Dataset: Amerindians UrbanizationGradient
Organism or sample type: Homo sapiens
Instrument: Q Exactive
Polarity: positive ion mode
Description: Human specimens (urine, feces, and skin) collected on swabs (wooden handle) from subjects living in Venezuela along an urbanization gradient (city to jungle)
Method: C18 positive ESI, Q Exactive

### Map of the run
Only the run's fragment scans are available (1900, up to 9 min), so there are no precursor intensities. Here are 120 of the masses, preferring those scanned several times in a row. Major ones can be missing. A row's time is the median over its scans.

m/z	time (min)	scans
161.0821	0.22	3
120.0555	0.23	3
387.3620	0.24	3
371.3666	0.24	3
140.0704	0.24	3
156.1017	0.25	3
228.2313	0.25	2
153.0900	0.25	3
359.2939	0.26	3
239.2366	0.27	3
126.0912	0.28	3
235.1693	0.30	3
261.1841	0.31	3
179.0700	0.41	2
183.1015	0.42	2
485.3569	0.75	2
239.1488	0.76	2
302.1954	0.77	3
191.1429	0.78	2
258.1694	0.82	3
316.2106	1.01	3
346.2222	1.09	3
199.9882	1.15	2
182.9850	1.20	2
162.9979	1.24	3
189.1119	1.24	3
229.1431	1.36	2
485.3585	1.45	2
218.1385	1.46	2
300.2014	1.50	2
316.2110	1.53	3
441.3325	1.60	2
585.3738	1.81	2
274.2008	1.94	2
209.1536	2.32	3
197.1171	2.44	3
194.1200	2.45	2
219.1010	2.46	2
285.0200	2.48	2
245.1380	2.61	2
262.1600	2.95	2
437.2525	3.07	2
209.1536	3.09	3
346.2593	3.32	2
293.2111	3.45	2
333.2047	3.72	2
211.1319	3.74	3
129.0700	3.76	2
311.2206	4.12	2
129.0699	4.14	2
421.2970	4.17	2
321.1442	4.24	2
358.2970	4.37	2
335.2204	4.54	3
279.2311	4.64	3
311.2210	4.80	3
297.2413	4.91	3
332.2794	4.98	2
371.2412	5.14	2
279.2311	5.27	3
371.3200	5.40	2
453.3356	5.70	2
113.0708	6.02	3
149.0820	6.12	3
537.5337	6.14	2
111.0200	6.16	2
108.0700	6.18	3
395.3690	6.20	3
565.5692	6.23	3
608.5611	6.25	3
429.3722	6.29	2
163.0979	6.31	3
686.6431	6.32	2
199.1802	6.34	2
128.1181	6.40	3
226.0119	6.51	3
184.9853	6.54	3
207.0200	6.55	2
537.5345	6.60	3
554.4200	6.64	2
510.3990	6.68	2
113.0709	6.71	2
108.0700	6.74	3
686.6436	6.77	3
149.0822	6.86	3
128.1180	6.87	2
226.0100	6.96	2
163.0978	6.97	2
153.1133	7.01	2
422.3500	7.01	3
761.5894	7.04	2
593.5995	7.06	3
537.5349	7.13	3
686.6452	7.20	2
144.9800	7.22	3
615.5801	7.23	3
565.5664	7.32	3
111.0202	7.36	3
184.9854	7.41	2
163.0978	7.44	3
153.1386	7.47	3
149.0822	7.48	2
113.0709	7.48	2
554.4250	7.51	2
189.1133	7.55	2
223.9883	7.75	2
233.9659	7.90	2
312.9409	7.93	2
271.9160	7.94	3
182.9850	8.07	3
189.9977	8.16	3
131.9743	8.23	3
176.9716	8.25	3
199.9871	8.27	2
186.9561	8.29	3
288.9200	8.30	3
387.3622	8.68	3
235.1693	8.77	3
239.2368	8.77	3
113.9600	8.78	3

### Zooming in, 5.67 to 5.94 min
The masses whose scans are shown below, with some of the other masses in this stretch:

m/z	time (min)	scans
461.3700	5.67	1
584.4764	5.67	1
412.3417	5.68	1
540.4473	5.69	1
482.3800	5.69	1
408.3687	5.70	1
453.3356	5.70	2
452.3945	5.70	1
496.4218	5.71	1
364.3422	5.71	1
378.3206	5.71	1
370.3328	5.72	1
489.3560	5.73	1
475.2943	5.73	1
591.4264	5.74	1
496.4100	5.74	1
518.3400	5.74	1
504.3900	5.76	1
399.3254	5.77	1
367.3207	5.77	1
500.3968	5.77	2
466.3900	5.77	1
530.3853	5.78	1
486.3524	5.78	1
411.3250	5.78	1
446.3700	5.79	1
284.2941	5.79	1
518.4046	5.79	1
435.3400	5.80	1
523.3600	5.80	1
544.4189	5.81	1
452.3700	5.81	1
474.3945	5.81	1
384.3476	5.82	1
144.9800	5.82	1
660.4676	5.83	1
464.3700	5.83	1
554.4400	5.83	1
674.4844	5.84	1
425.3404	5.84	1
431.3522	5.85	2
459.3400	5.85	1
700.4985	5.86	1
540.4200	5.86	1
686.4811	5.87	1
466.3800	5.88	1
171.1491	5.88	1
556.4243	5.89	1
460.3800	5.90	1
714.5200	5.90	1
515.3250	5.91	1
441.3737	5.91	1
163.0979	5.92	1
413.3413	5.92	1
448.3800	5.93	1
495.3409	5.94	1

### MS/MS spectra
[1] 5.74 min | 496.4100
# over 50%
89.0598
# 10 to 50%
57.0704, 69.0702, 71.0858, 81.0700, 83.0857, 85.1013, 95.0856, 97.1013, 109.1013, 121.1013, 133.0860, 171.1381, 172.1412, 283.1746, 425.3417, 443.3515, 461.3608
Fragments with one fitting formula: 109.1013 C8H13+, 97.1013 C7H13+, 95.0856 C7H11+, 89.0598 C4H9O2+, 85.1013 C6H13+, 83.0857 C6H11+, 81.0700 C6H9+, 71.0858 C5H11+, 69.0702 C5H9+, 57.0704 C4H9+. Often a marker: 89.0598 (polyethylene glycol unit); isomers are possible.

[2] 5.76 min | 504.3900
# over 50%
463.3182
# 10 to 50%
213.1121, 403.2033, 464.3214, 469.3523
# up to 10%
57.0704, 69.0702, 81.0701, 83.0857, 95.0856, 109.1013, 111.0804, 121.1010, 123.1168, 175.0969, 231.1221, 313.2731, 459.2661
The ion is C27H54NO7+. Much of the strong signal is not assigned to this ion.

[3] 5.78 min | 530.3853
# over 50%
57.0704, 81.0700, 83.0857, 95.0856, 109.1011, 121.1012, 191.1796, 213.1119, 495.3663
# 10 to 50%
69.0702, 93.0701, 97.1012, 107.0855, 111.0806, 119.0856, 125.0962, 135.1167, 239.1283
Tentative composition C30H53NNaO5+. Another ion of the same compound would help confirm this.
Peaks: 239.1283 C13H19O4+; 213.1119 C11H17O4+; 191.1796 C14H23+; 135.1167 C10H15+; 125.0962 C8H13O+; 119.0856 C9H11+; 111.0806 C7H11O+; 109.1011 C8H13+; 107.0855 C8H11+; 97.1012 C7H13+; 95.0856 C7H11+; 93.0701 C7H9+; 83.0857 C6H11+; 81.0700 C6H9+; 69.0702 C5H9+; 57.0704 C4H9+

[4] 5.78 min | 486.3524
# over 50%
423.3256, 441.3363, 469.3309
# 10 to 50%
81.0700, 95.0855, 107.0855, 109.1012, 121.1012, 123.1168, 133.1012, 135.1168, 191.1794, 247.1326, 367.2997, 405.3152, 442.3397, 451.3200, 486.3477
Fragments with one fitting formula: 135.1168 C10H15+, 133.1012 C10H13+, 123.1168 C9H15+, 109.1012 C8H13+, 107.0855 C8H11+, 95.0855 C7H11+, 81.0700 C6H9+.

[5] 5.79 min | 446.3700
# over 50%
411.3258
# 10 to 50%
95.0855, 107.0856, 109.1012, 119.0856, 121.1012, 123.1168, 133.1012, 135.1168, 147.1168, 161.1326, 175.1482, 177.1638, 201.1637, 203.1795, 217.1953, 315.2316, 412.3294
Fragments with one fitting formula: 161.1326 C12H17+, 147.1168 C11H15+, 135.1168 C10H15+, 133.1012 C10H13+, 123.1168 C9H15+, 119.0856 C9H11+, 109.1012 C8H13+, 107.0856 C8H11+, 95.0855 C7H11+.

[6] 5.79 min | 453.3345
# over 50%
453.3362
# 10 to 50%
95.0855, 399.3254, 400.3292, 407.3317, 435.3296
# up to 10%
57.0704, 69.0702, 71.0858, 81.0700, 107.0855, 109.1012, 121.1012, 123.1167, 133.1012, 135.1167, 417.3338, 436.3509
Tentative composition C30H45O3+.
Peaks: 453.3362 C30H45O3+ (precursor); 407.3317 C29H43O+ (CH2O2 lost); 399.3254 C27H43O2+ (C3H2O lost); 135.1167 C10H15+; 133.1012 C10H13+; 123.1167 C9H15+; 109.1012 C8H13+; 107.0855 C8H11+; 95.0855 C7H11+; 81.0700 C6H9+; 71.0858 C5H11+; 69.0702 C5H9+; 57.0704 C4H9+

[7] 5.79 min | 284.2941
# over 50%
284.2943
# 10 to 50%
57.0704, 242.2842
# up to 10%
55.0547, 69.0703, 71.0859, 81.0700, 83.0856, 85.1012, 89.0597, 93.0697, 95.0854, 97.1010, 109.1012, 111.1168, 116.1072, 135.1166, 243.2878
Tentatively N-hexadecylacetamide, CCCCCCCCCCCCCCCCNC(C)=O or a related isomer (C18H37NO, [M+H]+).
Peaks: 284.2943 C18H38NO+ (precursor); 242.2842 C16H36N+ (C2H2O lost); 135.1166 C10H15+; 116.1072 C6H14NO+; 111.1168 C8H15+; 109.1012 C8H13+; 97.1010 C7H13+; 95.0854 C7H11+; 93.0697 C7H9+; 85.1012 C6H13+; 83.0856 C6H11+; 81.0700 C6H9+; 71.0859 C5H11+; 69.0703 C5H9+; 57.0704 C4H9+; 55.0547 C4H7+

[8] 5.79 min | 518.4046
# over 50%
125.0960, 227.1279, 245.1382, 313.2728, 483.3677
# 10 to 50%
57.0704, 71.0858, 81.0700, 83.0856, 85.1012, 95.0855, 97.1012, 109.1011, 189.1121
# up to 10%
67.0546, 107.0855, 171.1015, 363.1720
Tentative composition C28H56NO7+.
Peaks: 483.3677 C28H51O6+ (H2O + NH3 lost); 313.2728 C19H37O3+; 245.1382 C12H21O5+; 227.1279 C12H19O4+; 189.1121 C9H17O4+; 171.1015 C9H15O3+; 125.0960 C8H13O+; 109.1011 C8H13+; 107.0855 C8H11+; 97.1012 C7H13+; 95.0855 C7H11+; 85.1012 C6H13+; 83.0856 C6H11+; 81.0700 C6H9+; 71.0858 C5H11+; 67.0546 C5H7+; 57.0704 C4H9+

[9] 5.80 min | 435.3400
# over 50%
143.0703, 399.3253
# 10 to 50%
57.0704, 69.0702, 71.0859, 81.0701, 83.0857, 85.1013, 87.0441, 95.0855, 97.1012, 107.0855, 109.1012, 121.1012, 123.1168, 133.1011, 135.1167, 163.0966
Fragments with one fitting formula: 135.1167 C10H15+, 133.1011 C10H13+, 123.1168 C9H15+, 109.1012 C8H13+, 107.0855 C8H11+, 97.1012 C7H13+, 95.0855 C7H11+, 87.0441 C4H7O2+, 85.1013 C6H13+, 83.0857 C6H11+, 81.0701 C6H9+, 71.0859 C5H11+, 69.0702 C5H9+, 57.0704 C4H9+.

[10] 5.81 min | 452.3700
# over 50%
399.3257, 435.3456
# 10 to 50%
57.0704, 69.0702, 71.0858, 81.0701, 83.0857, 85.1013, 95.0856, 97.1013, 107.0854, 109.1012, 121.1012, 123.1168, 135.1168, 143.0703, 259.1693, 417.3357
Tentative composition C27H50NO4+. This spectrum alone may not be enough to confirm it.
Peaks: 435.3456 C27H47O4+ (NH3 lost); 417.3357 C27H45O3+ (H2O + NH3 lost); 399.3257 C27H43O2+ (2 H2O + NH3 lost); 143.0703 C7H11O3+; 135.1168 C10H15+; 123.1168 C9H15+; 109.1012 C8H13+; 107.0854 C8H11+; 97.1013 C7H13+; 95.0856 C7H11+; 85.1013 C6H13+; 83.0857 C6H11+; 81.0701 C6H9+; 71.0858 C5H11+; 69.0702 C5H9+; 57.0704 C4H9+

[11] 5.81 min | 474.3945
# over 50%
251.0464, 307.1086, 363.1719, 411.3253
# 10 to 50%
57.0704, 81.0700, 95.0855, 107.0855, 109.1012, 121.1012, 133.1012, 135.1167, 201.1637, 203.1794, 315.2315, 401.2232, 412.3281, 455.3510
Ion C30H52NO3+, likely [M+NH4]+ of C30H48O3; structure open. This scan alone may not settle the call.
Possible structures for C30H48O3 [M+NH4]+ (probability): 5% Ursolic acid, CC1CCC2(C(=O)O)CCC3(C)C(=CCC4C5(C)CCC(O)C(C)(C)C5CCC43C)C2C1C; 4% Oleanolic acid, CC1(C)CCC2(C(=O)O)CCC3(C)C(=CCC4C5(C)CCC(O)C(C)(C)C5CCC43C)C2C1; 3% Maprounic acid, CC1(C)CCC2(C(=O)O)CC=C3C(C)(CCC4C3(C)CCC3C(C)(C)C(O)CCC43C)C2C1; 3% Katonic acid, CC1(C(=O)O)CCC2(C)CCC3(C)C(=CCC4C5(C)CCC(O)C(C)(C)C5CCC43C)C2C1; 85% not listed
Peaks: 411.3253 C28H43O2+; 315.2315 C21H31O2+; 203.1794 C15H23+; 201.1637 C15H21+; 135.1167 C10H15+; 133.1012 C10H13+; 109.1012 C8H13+; 107.0855 C8H11+; 95.0855 C7H11+; 81.0700 C6H9+; 57.0704 C4H9+

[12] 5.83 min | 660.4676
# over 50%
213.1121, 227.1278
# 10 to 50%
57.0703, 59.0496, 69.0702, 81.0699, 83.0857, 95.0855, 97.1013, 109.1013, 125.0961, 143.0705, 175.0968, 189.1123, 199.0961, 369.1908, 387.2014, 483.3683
Tentative composition C35H66NO10+.
Peaks: 483.3683 C28H51O6+; 387.2014 C19H31O8+; 227.1278 C12H19O4+; 213.1121 C11H17O4+; 199.0961 C10H15O4+; 189.1123 C9H17O4+; 175.0968 C8H15O4+; 143.0705 C7H11O3+; 125.0961 C8H13O+; 109.1013 C8H13+; 97.1013 C7H13+; 95.0855 C7H11+; 83.0857 C6H11+; 81.0699 C6H9+; 69.0702 C5H9+; 59.0496 C3H7O+; 57.0703 C4H9+

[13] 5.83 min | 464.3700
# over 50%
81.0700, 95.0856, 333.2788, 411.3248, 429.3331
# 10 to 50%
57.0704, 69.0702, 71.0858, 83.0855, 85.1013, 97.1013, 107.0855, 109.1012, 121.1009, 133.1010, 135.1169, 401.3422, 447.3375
Precursor loses H2O + NH3 to 429.3331. Fragments with one fitting formula: 135.1169 C10H15+, 133.1010 C10H13+, 109.1012 C8H13+, 107.0855 C8H11+, 97.1013 C7H13+, 95.0856 C7H11+, 85.1013 C6H13+, 83.0855 C6H11+, 81.0700 C6H9+, 71.0858 C5H11+, 69.0702 C5H9+, 57.0704 C4H9+. Candidate ion formulas, none certain: C28H50NO4+ 0.36.

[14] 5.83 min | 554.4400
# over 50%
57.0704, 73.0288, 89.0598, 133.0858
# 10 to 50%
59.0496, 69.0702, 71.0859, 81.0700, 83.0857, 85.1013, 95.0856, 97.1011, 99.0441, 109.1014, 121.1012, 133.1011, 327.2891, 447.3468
Ion C32H60NO6+, likely [M+NH4]+ of C32H56O6; structure open. This scan alone may not settle the call.
Peaks: 327.2891 C20H39O3+; 133.1011 C10H13+; 109.1014 C8H13+; 99.0441 C5H7O2+; 97.1011 C7H13+; 95.0856 C7H11+; 85.1013 C6H13+; 83.0857 C6H11+; 81.0700 C6H9+; 73.0288 C3H5O2+; 71.0859 C5H11+; 69.0702 C5H9+; 59.0496 C3H7O+; 57.0704 C4H9+

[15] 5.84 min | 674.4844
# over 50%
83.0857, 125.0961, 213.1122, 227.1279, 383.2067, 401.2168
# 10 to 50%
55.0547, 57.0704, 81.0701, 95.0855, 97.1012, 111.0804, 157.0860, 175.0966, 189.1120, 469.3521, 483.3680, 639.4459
Tentative composition C36H68NO10+.
Peaks: 639.4459 C36H63O9+ (H2O + NH3 lost); 483.3680 C28H51O6+; 469.3521 C27H49O6+; 401.2168 C20H33O8+; 227.1279 C12H19O4+; 213.1122 C11H17O4+; 189.1120 C9H17O4+; 175.0966 C8H15O4+; 157.0860 C8H13O3+; 125.0961 C8H13O+; 111.0804 C7H11O+; 97.1012 C7H13+; 95.0855 C7H11+; 83.0857 C6H11+; 81.0701 C6H9+; 57.0704 C4H9+; 55.0547 C4H7+

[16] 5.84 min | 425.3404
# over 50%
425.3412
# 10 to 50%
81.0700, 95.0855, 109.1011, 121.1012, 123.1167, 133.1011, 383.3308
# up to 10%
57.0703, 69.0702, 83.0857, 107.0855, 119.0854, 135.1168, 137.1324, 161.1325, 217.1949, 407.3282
The ion is C29H45O2+. Likely class: Steroids and steroid derivatives. This scan alone may not settle the call.
Peaks: 425.3412 C29H45O2+ (precursor); 383.3308 C27H43O+ (C2H2O lost); 217.1949 C16H25+; 161.1325 C12H17+; 137.1324 C10H17+; 135.1168 C10H15+; 133.1011 C10H13+; 123.1167 C9H15+; 119.0854 C9H11+; 109.1011 C8H13+; 107.0855 C8H11+; 95.0855 C7H11+; 83.0857 C6H11+; 81.0700 C6H9+; 69.0702 C5H9+; 57.0703 C4H9+

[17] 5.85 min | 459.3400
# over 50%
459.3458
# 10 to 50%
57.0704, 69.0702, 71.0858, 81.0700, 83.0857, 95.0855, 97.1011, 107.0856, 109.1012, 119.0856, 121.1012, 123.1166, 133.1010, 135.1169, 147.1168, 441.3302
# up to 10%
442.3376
Precursor loses H2O to 441.3302. Fragments with one fitting formula: 147.1168 C11H15+, 135.1169 C10H15+, 133.1010 C10H13+, 123.1166 C9H15+, 119.0856 C9H11+, 109.1012 C8H13+, 107.0856 C8H11+, 97.1011 C7H13+, 95.0855 C7H11+, 83.0857 C6H11+, 81.0700 C6H9+, 71.0858 C5H11+, 69.0702 C5H9+, 57.0704 C4H9+. Candidate ion formulas, none certain: C24H47N2O6+ 0.35.

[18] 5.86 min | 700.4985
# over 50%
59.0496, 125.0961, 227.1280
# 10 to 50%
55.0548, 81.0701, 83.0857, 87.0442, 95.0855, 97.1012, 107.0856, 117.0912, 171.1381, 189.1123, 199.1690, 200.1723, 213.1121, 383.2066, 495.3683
Tentative composition C38H70NO10+.
Peaks: 495.3683 C29H51O6+; 383.2066 C20H31O7+; 227.1280 C12H19O4+; 213.1121 C11H17O4+; 199.1690 C12H23O2+; 189.1123 C9H17O4+; 171.1381 C10H19O2+; 125.0961 C8H13O+; 117.0912 C6H13O2+; 107.0856 C8H11+; 97.1012 C7H13+; 95.0855 C7H11+; 87.0442 C4H7O2+; 83.0857 C6H11+; 81.0701 C6H9+; 59.0496 C3H7O+; 55.0548 C4H7+

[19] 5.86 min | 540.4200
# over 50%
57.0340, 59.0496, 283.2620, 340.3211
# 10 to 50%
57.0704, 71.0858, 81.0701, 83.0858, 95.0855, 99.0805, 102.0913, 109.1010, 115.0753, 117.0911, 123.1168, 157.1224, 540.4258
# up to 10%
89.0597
Fragments with one fitting formula: 123.1168 C9H15+, 109.1010 C8H13+, 95.0855 C7H11+, 89.0597 C4H9O2+, 83.0858 C6H11+, 81.0701 C6H9+, 71.0858 C5H11+, 59.0496 C3H7O+, 57.0704 C4H9+, 57.0340 C3H5O+.

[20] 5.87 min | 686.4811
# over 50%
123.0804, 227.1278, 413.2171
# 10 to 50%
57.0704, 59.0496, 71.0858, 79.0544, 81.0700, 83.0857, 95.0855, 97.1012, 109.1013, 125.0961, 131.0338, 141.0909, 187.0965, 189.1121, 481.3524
Tentative composition C37H68NO10+.
Peaks: 481.3524 C28H49O6+; 413.2171 C21H33O8+; 227.1278 C12H19O4+; 189.1121 C9H17O4+; 187.0965 C9H15O4+; 141.0909 C8H13O2+; 131.0338 C5H7O4+; 125.0961 C8H13O+; 123.0804 C8H11O+; 109.1013 C8H13+; 97.1012 C7H13+; 95.0855 C7H11+; 83.0857 C6H11+; 81.0700 C6H9+; 79.0544 C6H7+; 71.0858 C5H11+; 59.0496 C3H7O+; 57.0704 C4H9+

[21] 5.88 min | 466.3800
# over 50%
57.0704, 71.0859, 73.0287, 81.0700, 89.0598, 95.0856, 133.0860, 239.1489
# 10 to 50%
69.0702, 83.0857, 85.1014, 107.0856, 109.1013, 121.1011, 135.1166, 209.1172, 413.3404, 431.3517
Fragments with one fitting formula: 135.1166 C10H15+, 109.1013 C8H13+, 107.0856 C8H11+, 95.0856 C7H11+, 89.0598 C4H9O2+, 85.1014 C6H13+, 83.0857 C6H11+, 81.0700 C6H9+, 73.0287 C3H5O2+, 71.0859 C5H11+, 69.0702 C5H9+, 57.0704 C4H9+. Often a marker: 89.0598 (polyethylene glycol unit); isomers are possible.

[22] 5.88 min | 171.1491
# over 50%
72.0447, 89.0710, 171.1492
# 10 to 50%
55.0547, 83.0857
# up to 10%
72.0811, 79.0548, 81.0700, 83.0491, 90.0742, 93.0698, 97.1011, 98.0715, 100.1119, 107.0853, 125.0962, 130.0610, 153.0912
Tentatively 3-Cyclohexyl-1,1-dimethylurea, CN(C)C(=O)NC1CCCCC1 or a related isomer (C9H18N2O, [M+H]+).
Possible structures for C9H18N2O [M+H]+ (probability): 33% 3-Cyclohexyl-1,1-dimethylurea, CN(C)C(=O)NC1CCCCC1; 67% not listed
Peaks: 171.1492 C9H19N2O+ (precursor); 125.0962 C8H13O+ (CH6N2 lost); 100.1119 C6H14N+ (C3H5NO lost); 97.1011 C7H13+ (C2H6N2O lost); 89.0710 C3H9N2O+ (C6H10 lost); 83.0857 C6H11+ (C3H8N2O lost); 72.0447 C3H6NO+ (C6H13N lost); 55.0547 C4H7+

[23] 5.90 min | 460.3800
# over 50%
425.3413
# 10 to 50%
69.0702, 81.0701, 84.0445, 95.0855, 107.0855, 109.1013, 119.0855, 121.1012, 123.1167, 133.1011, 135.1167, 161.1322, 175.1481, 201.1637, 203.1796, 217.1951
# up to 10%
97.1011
Tentative composition C29H50NO3+.
Peaks: 425.3413 C29H45O2+ (H2O + NH3 lost); 217.1951 C16H25+; 203.1796 C15H23+; 201.1637 C15H21+; 175.1481 C13H19+; 161.1322 C12H17+; 135.1167 C10H15+; 133.1011 C10H13+; 123.1167 C9H15+; 119.0855 C9H11+; 109.1013 C8H13+; 107.0855 C8H11+; 97.1011 C7H13+; 95.0855 C7H11+; 81.0701 C6H9+; 69.0702 C5H9+

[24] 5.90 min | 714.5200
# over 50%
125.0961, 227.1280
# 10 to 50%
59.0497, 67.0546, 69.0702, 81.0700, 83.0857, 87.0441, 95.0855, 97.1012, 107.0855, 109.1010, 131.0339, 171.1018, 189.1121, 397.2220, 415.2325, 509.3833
Tentative composition C39H72NO10+.
Peaks: 509.3833 C30H53O6+; 415.2325 C21H35O8+; 397.2220 C21H33O7+; 227.1280 C12H19O4+; 189.1121 C9H17O4+; 171.1018 C9H15O3+; 131.0339 C5H7O4+; 125.0961 C8H13O+; 109.1010 C8H13+; 107.0855 C8H11+; 97.1012 C7H13+; 95.0855 C7H11+; 87.0441 C4H7O2+; 83.0857 C6H11+; 81.0700 C6H9+; 69.0702 C5H9+; 67.0546 C5H7+; 59.0497 C3H7O+

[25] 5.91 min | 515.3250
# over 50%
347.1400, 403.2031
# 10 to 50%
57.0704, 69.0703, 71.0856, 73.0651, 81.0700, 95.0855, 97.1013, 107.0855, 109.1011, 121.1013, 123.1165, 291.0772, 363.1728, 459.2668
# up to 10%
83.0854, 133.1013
Tentative composition C31H48O4P+.
Peaks: 459.2668 C27H40O4P+ (C4H8 lost); 403.2031 C23H32O4P+; 363.1728 C20H28O4P+; 347.1400 C19H24O4P+; 291.0772 C15H16O4P+; 133.1013 C10H13+; 123.1165 C9H15+; 109.1011 C8H13+; 107.0855 C8H11+; 97.1013 C7H13+; 95.0855 C7H11+; 83.0854 C6H11+; 81.0700 C6H9+; 73.0651 C4H9O+; 71.0856 C5H11+; 69.0703 C5H9+; 57.0704 C4H9+

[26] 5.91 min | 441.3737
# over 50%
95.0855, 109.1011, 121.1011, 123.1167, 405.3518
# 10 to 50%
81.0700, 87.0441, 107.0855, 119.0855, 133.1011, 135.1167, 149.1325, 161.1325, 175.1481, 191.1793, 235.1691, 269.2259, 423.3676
Ion C30H49O2+, likely [M+H]+ of C30H48O2; structure open. Likely class: Prenol lipids. This scan alone may not settle the call.
Peaks: 405.3518 C30H45+ (2 H2O lost); 269.2259 C20H29+; 235.1691 C15H23O2+; 191.1793 C14H23+; 175.1481 C13H19+; 161.1325 C12H17+; 149.1325 C11H17+; 135.1167 C10H15+; 133.1011 C10H13+; 123.1167 C9H15+; 119.0855 C9H11+; 109.1011 C8H13+; 107.0855 C8H11+; 95.0855 C7H11+; 87.0441 C4H7O2+; 81.0700 C6H9+

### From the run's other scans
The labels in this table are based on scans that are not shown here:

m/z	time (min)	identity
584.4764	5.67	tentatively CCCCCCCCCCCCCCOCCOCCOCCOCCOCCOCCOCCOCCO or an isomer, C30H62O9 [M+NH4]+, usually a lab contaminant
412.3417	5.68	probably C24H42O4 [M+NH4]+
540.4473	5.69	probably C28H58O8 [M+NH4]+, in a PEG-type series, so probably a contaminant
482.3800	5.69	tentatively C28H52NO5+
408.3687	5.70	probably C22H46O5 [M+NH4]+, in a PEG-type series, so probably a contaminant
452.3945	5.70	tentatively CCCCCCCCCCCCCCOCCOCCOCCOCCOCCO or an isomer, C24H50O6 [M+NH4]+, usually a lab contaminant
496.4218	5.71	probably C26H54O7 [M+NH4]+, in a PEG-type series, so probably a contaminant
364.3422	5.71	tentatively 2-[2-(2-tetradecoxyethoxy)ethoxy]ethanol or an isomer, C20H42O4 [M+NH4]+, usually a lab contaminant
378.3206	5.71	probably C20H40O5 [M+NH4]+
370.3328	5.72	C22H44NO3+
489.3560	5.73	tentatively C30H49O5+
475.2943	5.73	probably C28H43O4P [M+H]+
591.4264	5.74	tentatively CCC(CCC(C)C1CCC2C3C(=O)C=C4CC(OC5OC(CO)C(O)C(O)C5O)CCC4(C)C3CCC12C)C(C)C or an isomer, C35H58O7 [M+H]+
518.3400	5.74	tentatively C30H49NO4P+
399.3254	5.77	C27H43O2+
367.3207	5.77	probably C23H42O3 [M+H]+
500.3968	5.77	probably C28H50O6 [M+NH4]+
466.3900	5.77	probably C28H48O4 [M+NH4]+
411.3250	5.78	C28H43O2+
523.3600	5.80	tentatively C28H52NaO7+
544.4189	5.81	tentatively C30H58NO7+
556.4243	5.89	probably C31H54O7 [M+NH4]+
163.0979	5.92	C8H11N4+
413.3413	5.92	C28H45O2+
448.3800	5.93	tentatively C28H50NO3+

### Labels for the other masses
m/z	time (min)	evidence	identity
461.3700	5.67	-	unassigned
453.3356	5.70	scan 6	tentatively C30H45O3+
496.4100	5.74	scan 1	unassigned
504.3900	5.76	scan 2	probably C27H54NO7+ (the spectrum may be mixed)
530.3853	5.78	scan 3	tentatively C30H53NNaO5+
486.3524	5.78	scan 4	unassigned
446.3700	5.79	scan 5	unassigned
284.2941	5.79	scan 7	tentatively N-hexadecylacetamide or an isomer, C18H37NO [M+H]+
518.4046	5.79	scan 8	tentatively C28H56NO7+
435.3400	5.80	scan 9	unassigned
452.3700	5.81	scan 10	tentatively C27H50NO4+
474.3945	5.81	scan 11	probably C30H48O3 [M+NH4]+
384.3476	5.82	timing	probably [M+NH4]+ of the molecule that gives 367.3207 (C23H42O3)
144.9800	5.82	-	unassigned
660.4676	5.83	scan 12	tentatively C35H66NO10+
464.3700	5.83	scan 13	unassigned
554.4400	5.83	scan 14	probably C32H56O6 [M+NH4]+
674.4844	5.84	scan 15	tentatively C36H68NO10+
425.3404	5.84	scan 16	probably C29H45O2+
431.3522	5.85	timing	probably [M+H-H2O]+ of the molecule that gives 466.3900 (C28H48O4)
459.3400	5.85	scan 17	unassigned
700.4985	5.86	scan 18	tentatively C38H70NO10+
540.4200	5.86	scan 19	unassigned
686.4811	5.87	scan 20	tentatively C37H68NO10+
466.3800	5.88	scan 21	unassigned
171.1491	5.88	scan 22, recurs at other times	tentatively 3-Cyclohexyl-1,1-dimethylurea or an isomer, C9H18N2O [M+H]+ (perhaps background, or a peak's tail)
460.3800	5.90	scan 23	tentatively C29H50NO3+
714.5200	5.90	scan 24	tentatively C39H72NO10+
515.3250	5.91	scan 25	tentatively C31H48O4P+
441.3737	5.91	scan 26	probably C30H48O2 [M+H]+
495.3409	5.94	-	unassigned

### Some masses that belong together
- At 5.77 min, 2 masses probably come from one molecule, C23H42O3: 367.3207 [M+H]+ and 384.3476 [M+NH4]+.
- At 5.77 min, 2 masses probably come from one molecule, C28H48O4: 466.3900 [M+NH4]+ and 431.3522 [M+H-H2O]+.